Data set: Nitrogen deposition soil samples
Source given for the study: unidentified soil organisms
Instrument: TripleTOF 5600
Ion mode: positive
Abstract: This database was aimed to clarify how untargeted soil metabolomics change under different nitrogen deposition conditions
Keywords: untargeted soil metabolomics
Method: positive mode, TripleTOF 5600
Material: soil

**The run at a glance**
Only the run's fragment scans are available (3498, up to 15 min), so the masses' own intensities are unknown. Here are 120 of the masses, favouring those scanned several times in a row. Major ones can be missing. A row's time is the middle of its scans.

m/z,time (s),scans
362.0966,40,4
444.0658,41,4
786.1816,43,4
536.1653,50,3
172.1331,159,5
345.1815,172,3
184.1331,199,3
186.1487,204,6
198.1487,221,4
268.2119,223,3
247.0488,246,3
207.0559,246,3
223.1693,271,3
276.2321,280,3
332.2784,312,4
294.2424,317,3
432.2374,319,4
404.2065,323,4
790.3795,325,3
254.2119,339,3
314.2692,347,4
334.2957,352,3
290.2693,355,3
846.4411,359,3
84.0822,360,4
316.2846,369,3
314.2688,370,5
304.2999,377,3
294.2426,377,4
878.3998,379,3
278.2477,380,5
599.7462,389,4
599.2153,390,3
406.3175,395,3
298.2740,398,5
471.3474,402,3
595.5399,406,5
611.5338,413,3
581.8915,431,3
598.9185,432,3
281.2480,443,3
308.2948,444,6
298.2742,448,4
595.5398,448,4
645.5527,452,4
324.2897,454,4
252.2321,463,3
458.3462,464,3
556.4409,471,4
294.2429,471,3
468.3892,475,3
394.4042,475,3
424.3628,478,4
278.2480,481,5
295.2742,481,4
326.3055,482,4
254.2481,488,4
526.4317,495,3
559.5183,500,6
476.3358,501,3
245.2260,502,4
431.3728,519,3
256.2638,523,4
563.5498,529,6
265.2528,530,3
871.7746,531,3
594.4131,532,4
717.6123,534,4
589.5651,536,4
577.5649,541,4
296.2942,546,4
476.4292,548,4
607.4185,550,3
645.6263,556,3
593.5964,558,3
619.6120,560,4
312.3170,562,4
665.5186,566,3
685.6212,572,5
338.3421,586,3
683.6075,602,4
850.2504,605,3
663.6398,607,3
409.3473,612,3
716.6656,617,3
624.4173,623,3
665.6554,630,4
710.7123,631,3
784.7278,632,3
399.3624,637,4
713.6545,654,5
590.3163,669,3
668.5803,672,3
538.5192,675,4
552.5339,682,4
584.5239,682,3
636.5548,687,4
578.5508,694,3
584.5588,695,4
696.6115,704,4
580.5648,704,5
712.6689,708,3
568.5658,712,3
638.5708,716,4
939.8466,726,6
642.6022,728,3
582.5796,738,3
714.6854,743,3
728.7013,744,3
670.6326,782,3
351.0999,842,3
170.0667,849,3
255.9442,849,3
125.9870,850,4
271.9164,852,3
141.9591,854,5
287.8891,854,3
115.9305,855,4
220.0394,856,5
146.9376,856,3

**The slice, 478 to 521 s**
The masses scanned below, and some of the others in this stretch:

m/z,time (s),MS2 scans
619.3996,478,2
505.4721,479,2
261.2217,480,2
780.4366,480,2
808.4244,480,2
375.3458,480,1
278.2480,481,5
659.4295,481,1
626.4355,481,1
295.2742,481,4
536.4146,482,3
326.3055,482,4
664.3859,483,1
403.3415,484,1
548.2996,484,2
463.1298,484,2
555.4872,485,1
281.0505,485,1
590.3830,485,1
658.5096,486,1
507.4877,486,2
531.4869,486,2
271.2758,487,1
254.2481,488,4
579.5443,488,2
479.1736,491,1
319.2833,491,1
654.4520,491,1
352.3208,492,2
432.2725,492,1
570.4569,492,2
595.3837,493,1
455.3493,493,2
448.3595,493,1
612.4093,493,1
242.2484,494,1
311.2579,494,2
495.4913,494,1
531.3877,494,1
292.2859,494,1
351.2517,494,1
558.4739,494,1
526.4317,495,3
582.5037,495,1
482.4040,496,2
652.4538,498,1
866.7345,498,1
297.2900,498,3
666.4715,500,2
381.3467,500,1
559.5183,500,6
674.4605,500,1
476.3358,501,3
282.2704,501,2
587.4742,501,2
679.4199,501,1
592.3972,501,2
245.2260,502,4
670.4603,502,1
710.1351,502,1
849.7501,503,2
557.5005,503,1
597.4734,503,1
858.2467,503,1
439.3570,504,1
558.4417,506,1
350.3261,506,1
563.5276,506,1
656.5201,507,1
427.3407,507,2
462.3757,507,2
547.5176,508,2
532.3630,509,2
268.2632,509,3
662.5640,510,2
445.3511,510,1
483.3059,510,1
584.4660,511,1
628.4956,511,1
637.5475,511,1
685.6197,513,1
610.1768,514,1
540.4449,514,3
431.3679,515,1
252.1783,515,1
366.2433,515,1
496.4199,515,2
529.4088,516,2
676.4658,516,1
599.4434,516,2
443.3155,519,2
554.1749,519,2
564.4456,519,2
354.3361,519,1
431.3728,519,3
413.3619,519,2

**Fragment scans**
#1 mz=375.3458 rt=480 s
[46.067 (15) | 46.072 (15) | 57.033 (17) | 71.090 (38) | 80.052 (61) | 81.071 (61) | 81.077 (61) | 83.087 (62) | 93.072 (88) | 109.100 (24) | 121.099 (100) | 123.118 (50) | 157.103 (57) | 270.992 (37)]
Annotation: Small ions: 123.118 C9H15+, 81.071 C6H9+, 57.033 C3H5O+. No confident formula. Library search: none.

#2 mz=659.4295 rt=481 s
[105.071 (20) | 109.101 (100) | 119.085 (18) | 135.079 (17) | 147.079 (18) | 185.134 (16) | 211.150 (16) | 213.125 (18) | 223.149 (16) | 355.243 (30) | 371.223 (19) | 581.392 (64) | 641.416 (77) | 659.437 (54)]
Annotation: [M+H]+ of C42H58O6: Fucoxanthin, CC(=O)OC1CC(C)(C)C(=C=CC(C)=CC=CC(C)=CC=CC=C(C)C=CC=C(C)C(=O)CC23OC2(C)CC(O)CC3(C)C)C(C)(O)C1, or an isomer much like it. Confidence 0.94. Likely class: Prenol lipids.
Fragment ions: 105.071 C8H9+; 109.101 C8H13+; 119.085 C9H11+; 135.079 C9H11O+; 211.150 C16H19+; 223.149 C17H19+; 355.243 C27H31+; 371.223 C23H31O4+; 641.416 C42H57O5+ (H2O lost); 659.437 C42H59O6+ (precursor)
Ranked candidates for C42H58O6 [M+H]+: Fucoxanthin, CC(=O)OC1CC(C)(C)C(=C=CC(C)=CC=CC(C)=CC=CC=C(C)C=CC=C(C)C(=O)CC23OC2(C)CC(O)CC3(C)C)C(C)(O)C1 0.50; CC(=O)OC1CC(O)C(=C=C(C)C(C)=CC=CC(C)=CC=CC=C(C)C=CC=C(C)C(=O)CC23OC2(C)CC(O)CC3(C)C)C(C)(C)C1 0.17; not listed 0.33

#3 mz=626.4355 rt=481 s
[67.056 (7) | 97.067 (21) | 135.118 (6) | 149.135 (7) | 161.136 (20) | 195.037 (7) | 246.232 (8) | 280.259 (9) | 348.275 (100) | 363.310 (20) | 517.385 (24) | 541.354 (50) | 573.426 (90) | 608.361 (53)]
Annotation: Small ions: 135.118 C10H15+. No confident formula. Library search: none.

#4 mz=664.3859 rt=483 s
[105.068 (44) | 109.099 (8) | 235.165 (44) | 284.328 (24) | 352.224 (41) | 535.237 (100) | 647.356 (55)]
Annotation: Best ion formula, uncertain: C40H50N5O4+. Confidence 0.52.
Fragment ions: 235.165 C10H23N2O4+; 535.237 C32H31N4O4+; 647.356 C40H47N4O4+ (NH3 lost)

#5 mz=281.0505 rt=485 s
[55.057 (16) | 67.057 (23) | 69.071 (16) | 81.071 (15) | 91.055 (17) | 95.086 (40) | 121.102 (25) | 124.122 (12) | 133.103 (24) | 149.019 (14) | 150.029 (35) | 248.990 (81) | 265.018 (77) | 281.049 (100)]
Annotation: Small ions: 95.086 C7H11+, 91.055 C7H7+, 81.071 C6H9+. No confident formula. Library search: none.

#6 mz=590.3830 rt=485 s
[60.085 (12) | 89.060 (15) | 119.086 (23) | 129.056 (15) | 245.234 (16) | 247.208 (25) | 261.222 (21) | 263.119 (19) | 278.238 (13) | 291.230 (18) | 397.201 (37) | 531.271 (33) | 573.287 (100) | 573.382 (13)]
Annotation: Small ions: 119.086 C9H11+, 89.060 C4H9O2+. No confident formula. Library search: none.

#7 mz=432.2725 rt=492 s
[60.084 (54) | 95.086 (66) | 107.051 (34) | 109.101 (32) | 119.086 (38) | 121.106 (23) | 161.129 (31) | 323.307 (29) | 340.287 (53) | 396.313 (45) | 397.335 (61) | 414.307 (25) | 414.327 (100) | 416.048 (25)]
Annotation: Small ions: 119.086 C9H11+, 109.101 C8H13+, 95.086 C7H11+. No confident formula. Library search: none.

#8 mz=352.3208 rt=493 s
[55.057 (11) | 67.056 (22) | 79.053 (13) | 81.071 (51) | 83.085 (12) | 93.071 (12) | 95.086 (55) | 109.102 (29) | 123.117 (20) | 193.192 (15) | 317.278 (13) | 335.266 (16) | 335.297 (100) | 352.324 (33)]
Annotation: Ion formula C22H42NO2+; adduct and structure open. Confidence 1.00.
Fragment ions: 67.056 C5H7+; 79.053 C6H7+; 81.071 C6H9+; 83.085 C6H11+; 93.071 C7H9+; 95.086 C7H11+; 109.102 C8H13+; 123.117 C9H15+; 335.297 C22H39O2+ (NH3 lost); 352.324 C22H42NO2+ (precursor)

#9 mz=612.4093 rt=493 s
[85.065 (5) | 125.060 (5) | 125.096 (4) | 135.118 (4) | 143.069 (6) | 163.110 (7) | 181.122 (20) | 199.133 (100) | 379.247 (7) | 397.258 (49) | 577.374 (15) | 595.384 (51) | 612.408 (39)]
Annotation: C33H58NO9+; most likely C33H54O9 as [M+NH4]+. No structure assigned. Confidence 0.93. Likely class: Macrolides and analogues.
Fragment ions: 85.065 C5H9O+; 125.060 C7H9O2+; 125.096 C8H13O+; 135.118 C10H15+; 143.069 C7H11O3+; 181.122 C11H17O2+; 199.133 C11H19O3+; 379.247 C22H35O5+; 397.258 C22H37O6+; 577.374 C33H53O8+ (H2O + NH3 lost); 595.384 C33H55O9+ (NH3 lost); 612.408 C33H58NO9+ (precursor)
Ranked candidates for C33H54O9 [M+NH4]+: CCC1CC2CCC(O2)C(C)C(=O)OC(CC)CC2CCC(O2)C(C)C(=O)OC(CC)CC2CCC(O2)C(C)C(=O)O1 (in silico) 0.16; not listed 0.84

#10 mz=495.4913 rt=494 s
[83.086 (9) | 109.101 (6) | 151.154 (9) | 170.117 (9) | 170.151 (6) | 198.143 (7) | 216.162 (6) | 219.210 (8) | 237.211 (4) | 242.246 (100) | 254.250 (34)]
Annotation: Best ion formula, uncertain: C31H63N2O2+. Confidence 0.80.
Fragment ions: 83.086 C6H11+; 109.101 C8H13+; 170.117 C9H16NO2+; 219.210 C16H27+; 242.246 C15H32NO+; 254.250 C16H32NO+
Ranked candidates for C31H62N2O2 [M+H]+: N-[(pentadecanoylamino)methyl]pentadecanamide, CCCCCCCCCCCCCCC(=O)NCNC(=O)CCCCCCCCCCCCCC 0.24; not listed 0.76

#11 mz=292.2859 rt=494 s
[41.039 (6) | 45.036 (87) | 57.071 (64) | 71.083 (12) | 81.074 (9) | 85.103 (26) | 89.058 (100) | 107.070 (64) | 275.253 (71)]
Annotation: Small ions: 107.070 C4H11O3+, 57.071 C4H9+, 41.039 C3H5+. No confident formula. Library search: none.

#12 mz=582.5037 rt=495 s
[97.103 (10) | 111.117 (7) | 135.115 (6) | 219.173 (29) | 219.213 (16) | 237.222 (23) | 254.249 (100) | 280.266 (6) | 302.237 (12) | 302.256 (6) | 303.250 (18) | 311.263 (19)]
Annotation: Best ion formula, uncertain: C35H68NO5+. This scan alone may not settle the call. Confidence 0.70.
Fragment ions: 111.117 C8H15+; 219.173 C15H23O+; 237.222 C16H29O+; 254.249 C16H32NO+; 280.266 C18H34NO+

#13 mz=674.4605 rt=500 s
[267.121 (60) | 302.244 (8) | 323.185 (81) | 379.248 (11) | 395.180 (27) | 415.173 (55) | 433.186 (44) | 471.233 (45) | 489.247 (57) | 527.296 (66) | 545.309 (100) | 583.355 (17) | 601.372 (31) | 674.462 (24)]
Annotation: Likely CC(C)(C)c1cc(CCC(=O)OCC(CO)(CO)COC(=O)CCc2cc(C(C)(C)C)c(O)c(C(C)(C)C)c2)cc(C(C)(C)C)c1O (C39H60O8, [M+NH4]+). Confidence 0.70. Likely class: Benzene and substituted derivatives.
Fragment ions: 267.121 C14H19O5+; 323.185 C18H27O5+; 379.248 C22H35O5+; 433.186 C23H29O8+; 489.247 C27H37O8+; 545.309 C31H45O8+; 601.372 C35H53O8+ (C4H11N lost); 674.462 C39H64NO8+ (precursor)
Ranked candidates for C39H60O8 [M+NH4]+: CC(C)(C)c1cc(CCC(=O)OCC(CO)(CO)COC(=O)CCc2cc(C(C)(C)C)c(O)c(C(C)(C)C)c2)cc(C(C)(C)C)c1O 0.70; not listed 0.30

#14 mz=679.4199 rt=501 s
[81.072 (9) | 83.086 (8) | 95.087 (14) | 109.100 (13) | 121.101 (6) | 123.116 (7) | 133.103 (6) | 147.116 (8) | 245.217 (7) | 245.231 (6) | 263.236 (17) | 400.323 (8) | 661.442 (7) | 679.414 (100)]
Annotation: Elutes with scan 13, and the two masses fit one molecule, C39H60O8, as [M+NH4]+ there and [M+Na]+ here. Tentatively CC(C)(C)c1cc(CCC(=O)OCC(CO)(CO)COC(=O)CCc2cc(C(C)(C)C)c(O)c(C(C)(C)C)c2)cc(C(C)(C)C)c1O (C39H60O8, [M+Na]+). Confidence 0.68. Likely class: Benzene and substituted derivatives. This ion alone may not settle the call.
Fragment ions: 83.086 C6H11+; 95.087 C7H11+; 109.100 C8H13+; 121.101 C9H13+; 147.116 C11H15+; 679.414 C39H60NaO8+ (precursor)

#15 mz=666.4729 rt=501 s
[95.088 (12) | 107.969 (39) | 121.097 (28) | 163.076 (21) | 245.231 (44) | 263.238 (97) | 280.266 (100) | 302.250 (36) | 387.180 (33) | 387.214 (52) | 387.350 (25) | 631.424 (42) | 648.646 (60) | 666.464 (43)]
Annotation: No confident formula. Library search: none.

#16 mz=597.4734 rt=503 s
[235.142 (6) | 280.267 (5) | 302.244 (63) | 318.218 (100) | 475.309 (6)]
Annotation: Ion formula C36H66KN2O2+; adduct and structure open. This ion alone may not settle the call. Confidence 0.93.
Fragment ions: 318.218 C18H33KNO+

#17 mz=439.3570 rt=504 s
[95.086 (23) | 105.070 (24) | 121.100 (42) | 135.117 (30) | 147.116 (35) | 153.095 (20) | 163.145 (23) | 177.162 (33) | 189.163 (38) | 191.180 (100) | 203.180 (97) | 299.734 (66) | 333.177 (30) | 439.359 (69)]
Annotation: Ion formula C30H47O2+; adduct and structure open. Confidence 0.99. Likely class: Prenol lipids.
Fragment ions: 95.086 C7H11+; 105.070 C8H9+; 121.100 C9H13+; 135.117 C10H15+; 147.116 C11H15+; 189.163 C14H21+; 191.180 C14H23+; 203.180 C15H23+; 439.359 C30H47O2+ (precursor)

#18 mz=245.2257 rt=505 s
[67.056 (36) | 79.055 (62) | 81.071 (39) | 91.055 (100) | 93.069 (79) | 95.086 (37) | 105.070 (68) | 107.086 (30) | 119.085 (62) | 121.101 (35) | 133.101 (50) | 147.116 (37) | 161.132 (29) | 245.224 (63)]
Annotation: Ion formula C18H29+; adduct and structure open. Confidence 1.00.
Fragment ions: 79.055 C6H7+; 81.071 C6H9+; 91.055 C7H7+; 93.069 C7H9+; 95.086 C7H11+; 105.070 C8H9+; 107.086 C8H11+; 119.085 C9H11+; 121.101 C9H13+; 133.101 C10H13+; 147.116 C11H15+ (C7H14 lost); 161.132 C12H17+ (C6H12 lost); 245.224 C18H29+ (precursor)

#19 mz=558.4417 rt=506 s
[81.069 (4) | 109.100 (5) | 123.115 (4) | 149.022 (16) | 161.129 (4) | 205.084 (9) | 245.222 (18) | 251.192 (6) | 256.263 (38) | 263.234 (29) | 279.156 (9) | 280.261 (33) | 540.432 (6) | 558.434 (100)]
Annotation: Best ion formula, uncertain: C31H60NO7+. The call may need more than this one scan. Confidence 0.56.
Fragment ions: 81.069 C6H9+; 109.100 C8H13+; 149.022 C8H5O3+; 256.263 C16H34NO+; 280.261 C18H34NO+; 558.434 C31H60NO7+ (precursor)

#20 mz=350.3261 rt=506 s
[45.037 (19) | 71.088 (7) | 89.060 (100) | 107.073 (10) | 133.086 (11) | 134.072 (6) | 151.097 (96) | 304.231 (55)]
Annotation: C19H44NO4+; most likely C19H40O4 as [M+NH4]+. No structure assigned. Confidence 0.91. Likely class: Organooxygen compounds.
Fragment ions: 151.097 C6H15O4+
Ranked candidates for C19H40O4 [M+NH4]+: 2-[2-(2-tridecoxyethoxy)ethoxy]ethanol, CCCCCCCCCCCCCOCCOCCOCCO 0.46; 2-[2-[2-(11-methyldodecoxy)ethoxy]ethoxy]ethanol, CC(C)CCCCCCCCCCOCCOCCOCCO 0.04; 1-[2-[2-(2-pentoxyethoxy)ethoxy]ethoxy]octane, CCCCCCCCOCCOCCOCCOCCCCC 0.04; not listed 0.46

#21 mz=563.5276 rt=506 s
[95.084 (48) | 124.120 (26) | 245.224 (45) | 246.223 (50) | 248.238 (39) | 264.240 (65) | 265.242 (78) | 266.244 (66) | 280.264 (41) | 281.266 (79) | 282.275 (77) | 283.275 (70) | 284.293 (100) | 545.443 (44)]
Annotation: No confident formula. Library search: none.

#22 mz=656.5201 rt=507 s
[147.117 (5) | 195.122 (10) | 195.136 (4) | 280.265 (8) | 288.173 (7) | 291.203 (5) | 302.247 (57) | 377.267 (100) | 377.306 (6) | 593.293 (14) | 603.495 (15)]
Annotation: Candidate ion formulas, none certain: C36H70N3O7+, score 0.15. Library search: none.

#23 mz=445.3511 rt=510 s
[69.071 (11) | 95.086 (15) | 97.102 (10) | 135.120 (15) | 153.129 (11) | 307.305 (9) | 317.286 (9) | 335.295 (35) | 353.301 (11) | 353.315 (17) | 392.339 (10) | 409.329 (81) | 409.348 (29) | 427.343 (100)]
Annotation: A weak lead: MG 22:1;O2, C25H48O6, [M+H]+. Confidence 0.58.
Fragment ions: 69.071 C5H9+; 95.086 C7H11+; 97.102 C7H13+; 317.286 C22H37O+; 335.295 C22H39O2+; 409.329 C25H45O4+ (2 H2O lost); 427.343 C25H47O5+ (H2O lost)

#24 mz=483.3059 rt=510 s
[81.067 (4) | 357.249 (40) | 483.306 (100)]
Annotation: Comes out with scan 23, and the two masses fit one molecule, C25H48O6, as [M+H]+ there and [M+K]+ here. Going by this scan only: Best ion formula, uncertain: C28H44NaO5+. This ion alone may not settle the call.

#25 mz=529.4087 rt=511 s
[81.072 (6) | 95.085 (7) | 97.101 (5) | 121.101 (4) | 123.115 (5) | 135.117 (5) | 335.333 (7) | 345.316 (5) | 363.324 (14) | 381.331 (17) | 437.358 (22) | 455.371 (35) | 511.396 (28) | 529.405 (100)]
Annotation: C30H57O7+; most likely C30H56O7 as [M+H]+. No structure assigned. Confidence 0.77.
Fragment ions: 95.085 C7H11+; 97.101 C7H13+; 121.101 C9H13+; 135.117 C10H15+; 335.333 C23H43O+; 363.324 C24H43O2+; 455.371 C27H51O5+ (C3H6O2 lost); 511.396 C30H55O6+ (H2O lost); 529.405 C30H57O7+ (precursor)

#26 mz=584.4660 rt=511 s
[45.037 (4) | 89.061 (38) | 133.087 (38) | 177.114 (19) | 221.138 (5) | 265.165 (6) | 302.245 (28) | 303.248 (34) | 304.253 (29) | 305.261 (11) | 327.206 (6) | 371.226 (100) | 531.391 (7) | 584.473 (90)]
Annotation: Tentatively CCCCCCCCCCCCCCOCCOCCOCCOCCOCCOCCOCCOCCO or a related isomer (C30H62O9, [M+NH4]+). Confidence 0.51.
Fragment ions: 89.061 C4H9O2+; 133.087 C6H13O3+; 177.114 C8H17O4+; 221.138 C10H21O5+; 265.165 C12H25O6+; 371.226 C16H35O9+; 584.473 C30H66NO9+ (precursor)
Ranked candidates for C30H62O9 [M+NH4]+: CCCCCCCCCCCCCCOCCOCCOCCOCCOCCOCCOCCOCCO 0.35; CCCCCCCCCCCCC(C)OCCOCCOCCOCCOCCOCCOCCOCCO (in silico) 0.05; not listed 0.60

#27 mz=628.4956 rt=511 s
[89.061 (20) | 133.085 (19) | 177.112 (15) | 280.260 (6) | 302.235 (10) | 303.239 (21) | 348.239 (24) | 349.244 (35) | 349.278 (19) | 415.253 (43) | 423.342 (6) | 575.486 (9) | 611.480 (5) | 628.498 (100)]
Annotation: Best ion formula, uncertain: C32H70NO10+. This scan alone may not settle the call. Confidence 0.70.
Fragment ions: 89.061 C4H9O2+; 133.085 C6H13O3+; 177.112 C8H17O4+; 302.235 C16H32NO4+; 415.253 C18H39O10+; 628.498 C32H70NO10+ (precursor)

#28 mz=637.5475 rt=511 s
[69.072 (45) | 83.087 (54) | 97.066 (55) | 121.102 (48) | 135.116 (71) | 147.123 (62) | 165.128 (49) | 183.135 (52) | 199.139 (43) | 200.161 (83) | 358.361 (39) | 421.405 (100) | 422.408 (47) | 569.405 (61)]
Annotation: Best ion formula, uncertain: C38H73N2O5+. This scan alone may not settle the call.

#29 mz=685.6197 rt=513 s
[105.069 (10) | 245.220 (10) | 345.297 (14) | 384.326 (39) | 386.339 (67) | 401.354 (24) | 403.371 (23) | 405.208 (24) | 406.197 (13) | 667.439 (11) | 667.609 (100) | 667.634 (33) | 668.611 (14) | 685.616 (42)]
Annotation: C44H81N2O3+; most likely C44H80N2O3 as [M+H]+. No structure assigned. Confidence 0.83. Likely class: Fatty Acyls.
Fragment ions: 105.069 C8H9+; 245.220 C13H29N2O2+; 384.326 C26H42NO+; 386.339 C26H44NO+; 401.354 C26H45N2O+; 403.371 C26H47N2O+; 667.609 C44H79N2O2+ (H2O lost); 685.616 C44H81N2O3+ (precursor)
Ranked candidates for C44H80N2O3 [M+H]+: CCCCCCCCCCCCCCCCCC(=O)NCc1cccc(CNC(=O)CCCCCCCCCCC(O)CCCCCC)c1 0.22; CCCCCCCCCCCCCCCCCC(=O)NCc1cccc(CNC(=O)CCCCCCCCCCCCCCCCCO)c1 (in silico) 0.03; not listed 0.75

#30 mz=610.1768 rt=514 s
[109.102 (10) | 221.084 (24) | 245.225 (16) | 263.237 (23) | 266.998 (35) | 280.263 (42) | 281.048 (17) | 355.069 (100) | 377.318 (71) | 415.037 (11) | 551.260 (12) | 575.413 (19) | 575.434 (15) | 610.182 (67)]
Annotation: Small ions: 109.102 C8H13+. No confident formula. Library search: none.

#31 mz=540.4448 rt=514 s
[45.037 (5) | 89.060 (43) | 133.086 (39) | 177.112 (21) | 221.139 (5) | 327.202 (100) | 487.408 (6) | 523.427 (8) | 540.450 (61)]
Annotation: Tentatively CCCCCCCCCCCCCCOCCOCCOCCOCCOCCOCCOCCO or a related isomer (C28H58O8, [M+NH4]+). Confidence 0.58. Likely class: Organooxygen compounds.
Fragment ions: 327.202 C14H31O8+; 540.450 C28H62NO8+ (precursor)

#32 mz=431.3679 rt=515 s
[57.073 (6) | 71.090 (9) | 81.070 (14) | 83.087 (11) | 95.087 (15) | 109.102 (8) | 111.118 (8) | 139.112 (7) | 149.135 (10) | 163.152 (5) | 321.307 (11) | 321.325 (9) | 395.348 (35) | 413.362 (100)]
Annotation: Precursor loses 2 H2O to 395.348. Small ions: 111.118 C8H15+, 109.102 C8H13+, 81.070 C6H9+. No confident formula. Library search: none.

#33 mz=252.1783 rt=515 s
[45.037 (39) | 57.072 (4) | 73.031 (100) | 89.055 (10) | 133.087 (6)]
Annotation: Best ion formula, uncertain: C11H26NO5+. This ion alone may not settle the call. Much of the strong signal is not assigned to this ion.

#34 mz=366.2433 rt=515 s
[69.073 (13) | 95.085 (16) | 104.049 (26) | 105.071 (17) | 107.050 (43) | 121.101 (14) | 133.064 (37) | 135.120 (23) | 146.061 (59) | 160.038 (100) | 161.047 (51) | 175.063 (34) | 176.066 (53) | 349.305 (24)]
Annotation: C24H32NO2+; most likely C24H31NO2 as [M+H]+. No structure assigned. Confidence 0.84.
Fragment ions: 95.085 C7H11+; 104.049 C7H6N+; 105.071 C8H9+; 107.050 C7H7O+; 121.101 C9H13+; 133.064 C9H9O+; 146.061 C9H8NO+; 160.038 C9H6NO2+

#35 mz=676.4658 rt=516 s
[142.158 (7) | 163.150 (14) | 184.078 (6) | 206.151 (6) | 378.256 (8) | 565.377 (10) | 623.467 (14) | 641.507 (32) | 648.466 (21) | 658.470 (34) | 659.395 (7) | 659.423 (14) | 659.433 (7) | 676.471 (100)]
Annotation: Small ions: 142.158 C9H20N+. No confident formula. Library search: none.

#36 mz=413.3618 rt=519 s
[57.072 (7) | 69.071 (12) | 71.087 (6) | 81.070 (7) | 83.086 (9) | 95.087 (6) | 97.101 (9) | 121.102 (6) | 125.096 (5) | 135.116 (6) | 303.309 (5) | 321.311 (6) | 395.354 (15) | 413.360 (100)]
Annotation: Ion formula C25H49O4+; adduct and structure open. Confidence 1.00.
Fragment ions: 69.071 C5H9+; 71.087 C5H11+; 81.070 C6H9+; 83.086 C6H11+; 95.087 C7H11+; 97.101 C7H13+; 121.102 C9H13+; 125.096 C8H13O+; 135.116 C10H15+; 395.354 C25H47O3+ (H2O lost); 413.360 C25H49O4+ (precursor)

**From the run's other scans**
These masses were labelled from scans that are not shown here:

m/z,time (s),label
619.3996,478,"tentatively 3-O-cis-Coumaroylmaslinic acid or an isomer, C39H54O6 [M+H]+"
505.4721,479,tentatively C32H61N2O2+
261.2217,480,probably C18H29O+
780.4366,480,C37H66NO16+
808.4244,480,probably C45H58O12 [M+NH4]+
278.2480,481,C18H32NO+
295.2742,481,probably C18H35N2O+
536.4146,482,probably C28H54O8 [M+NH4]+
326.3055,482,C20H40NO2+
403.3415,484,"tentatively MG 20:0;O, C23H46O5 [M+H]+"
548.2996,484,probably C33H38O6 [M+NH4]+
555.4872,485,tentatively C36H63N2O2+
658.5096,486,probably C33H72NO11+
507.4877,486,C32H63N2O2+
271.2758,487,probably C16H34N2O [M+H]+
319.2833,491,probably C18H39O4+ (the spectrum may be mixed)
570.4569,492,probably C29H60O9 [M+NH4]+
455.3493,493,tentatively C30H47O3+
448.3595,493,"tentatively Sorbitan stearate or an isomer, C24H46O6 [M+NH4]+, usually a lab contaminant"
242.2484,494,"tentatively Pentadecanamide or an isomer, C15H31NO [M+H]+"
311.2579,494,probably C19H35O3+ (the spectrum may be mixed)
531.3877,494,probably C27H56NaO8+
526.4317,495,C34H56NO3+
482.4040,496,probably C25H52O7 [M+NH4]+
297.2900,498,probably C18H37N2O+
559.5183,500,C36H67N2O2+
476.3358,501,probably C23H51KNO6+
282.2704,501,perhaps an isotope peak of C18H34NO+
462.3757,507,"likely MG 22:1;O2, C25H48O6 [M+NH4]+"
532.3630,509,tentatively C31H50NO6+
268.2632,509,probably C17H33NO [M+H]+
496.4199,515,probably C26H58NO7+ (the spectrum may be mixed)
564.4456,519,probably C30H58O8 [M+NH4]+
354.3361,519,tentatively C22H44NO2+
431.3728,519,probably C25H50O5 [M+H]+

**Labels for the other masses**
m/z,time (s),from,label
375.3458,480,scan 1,not assigned
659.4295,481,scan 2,"Fucoxanthin or an isomer, C42H58O6 [M+H]+"
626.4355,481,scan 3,not assigned
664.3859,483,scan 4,tentatively C40H50N5O4+
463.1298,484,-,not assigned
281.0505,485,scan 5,not assigned
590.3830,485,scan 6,not assigned
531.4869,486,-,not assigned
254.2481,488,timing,probably [M+H-NH3]+ of the molecule that gives 271.2758 (C16H34N2O)
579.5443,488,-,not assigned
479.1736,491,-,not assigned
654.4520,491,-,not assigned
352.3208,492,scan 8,C22H42NO2+
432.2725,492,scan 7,not assigned
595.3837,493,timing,probably [M+H]+ of the molecule that gives 612.4093 (C33H54O9)
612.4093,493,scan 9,probably C33H54O9 [M+NH4]+
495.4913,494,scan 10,tentatively C31H63N2O2+
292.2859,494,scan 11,not assigned
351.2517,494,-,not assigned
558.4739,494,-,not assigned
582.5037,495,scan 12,tentatively C35H68NO5+
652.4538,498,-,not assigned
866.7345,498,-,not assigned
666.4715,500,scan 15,not assigned
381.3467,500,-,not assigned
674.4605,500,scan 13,"likely CC(C)(C)c1cc(CCC(=O)OCC(CO)(CO)COC(=O)CCc2cc(C(C)(C)C)c(O)c(C(C)(C)C)c2)cc(C(C)(C)C)c1O, C39H60O8 [M+NH4]+, usually a lab contaminant"
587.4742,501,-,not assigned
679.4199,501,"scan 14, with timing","probably [M+Na]+ of the molecule that gives 674.4605 (C39H60O8), usually a lab contaminant"
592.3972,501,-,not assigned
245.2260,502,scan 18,C18H29+
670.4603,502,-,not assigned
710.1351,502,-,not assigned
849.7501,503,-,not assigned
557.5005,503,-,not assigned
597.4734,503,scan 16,probably C36H66KN2O2+
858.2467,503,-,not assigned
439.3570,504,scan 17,C30H47O2+
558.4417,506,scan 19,tentatively C31H60NO7+
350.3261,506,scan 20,probably C19H40O4 [M+NH4]+
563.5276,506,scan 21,not assigned
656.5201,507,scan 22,not assigned
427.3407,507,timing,probably [M+H-H2O]+ of the molecule that gives 462.3757 (likely MG 22:1;O2)
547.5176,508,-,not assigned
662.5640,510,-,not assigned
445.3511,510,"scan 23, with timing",probably [M+H]+ of the molecule that gives 462.3757 (likely MG 22:1;O2)
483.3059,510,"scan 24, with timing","tentatively C28H44NaO5+, though it may just be [M+K]+ of the molecule that gives 462.3757 (likely MG 22:1;O2)"
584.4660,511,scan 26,"tentatively CCCCCCCCCCCCCCOCCOCCOCCOCCOCCOCCOCCOCCO or an isomer, C30H62O9 [M+NH4]+, usually a lab contaminant"
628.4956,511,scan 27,tentatively C32H70NO10+
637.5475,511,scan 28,tentatively C38H73N2O5+
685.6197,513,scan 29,probably C44H80N2O3 [M+H]+
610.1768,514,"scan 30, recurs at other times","not assigned (perhaps background, or a peak's tail)"
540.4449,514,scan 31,"tentatively CCCCCCCCCCCCCCOCCOCCOCCOCCOCCOCCOCCO or an isomer, C28H58O8 [M+NH4]+, usually a lab contaminant"
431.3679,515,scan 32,not assigned
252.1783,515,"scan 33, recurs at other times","tentatively C11H26NO5+ (the spectrum may be mixed) (perhaps background, or a peak's tail)"
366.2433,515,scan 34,probably C24H31NO2 [M+H]+
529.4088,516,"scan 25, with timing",probably [M+H-H2O]+ of the molecule that gives 564.4456 (C30H58O8)
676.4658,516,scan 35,not assigned
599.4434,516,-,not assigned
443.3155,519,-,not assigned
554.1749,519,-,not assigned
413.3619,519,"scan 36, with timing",probably [M+H-H2O]+ of the molecule that gives 431.3728 (C25H50O5)

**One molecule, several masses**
- At 487 s, 2 masses probably come from one molecule, C16H34N2O: 271.2758 [M+H]+ and 254.2481 [M+H-NH3]+.
- At 493 s, 2 masses probably come from one molecule, C33H54O9: 612.4093 [M+NH4]+ and 595.3837 [M+H]+.
- At 500 s, 2 masses probably come from one molecule, likely CC(C)(C)c1cc(CCC(=O)OCC(CO)(CO)COC(=O)CCc2cc(C(C)(C)C)c(O)c(C(C)(C)C)c2)cc(C(C)(C)C)c1O (C39H60O8), usually a lab contaminant: 674.4605 [M+NH4]+ and 679.4199 [M+Na]+.
- At 507 s, 3 masses probably come from one molecule, likely MG 22:1;O2 (C25H48O6): 462.3757 [M+NH4]+, 445.3511 [M+H]+ and 427.3407 [M+H-H2O]+.
- At 519 s, 2 masses probably come from one molecule, C30H58O8: 564.4456 [M+NH4]+ and 529.4088 [M+H-H2O]+.
- At 519 s, 2 masses probably come from one molecule, C25H50O5: 431.3728 [M+H]+ and 413.3619 [M+H-H2O]+.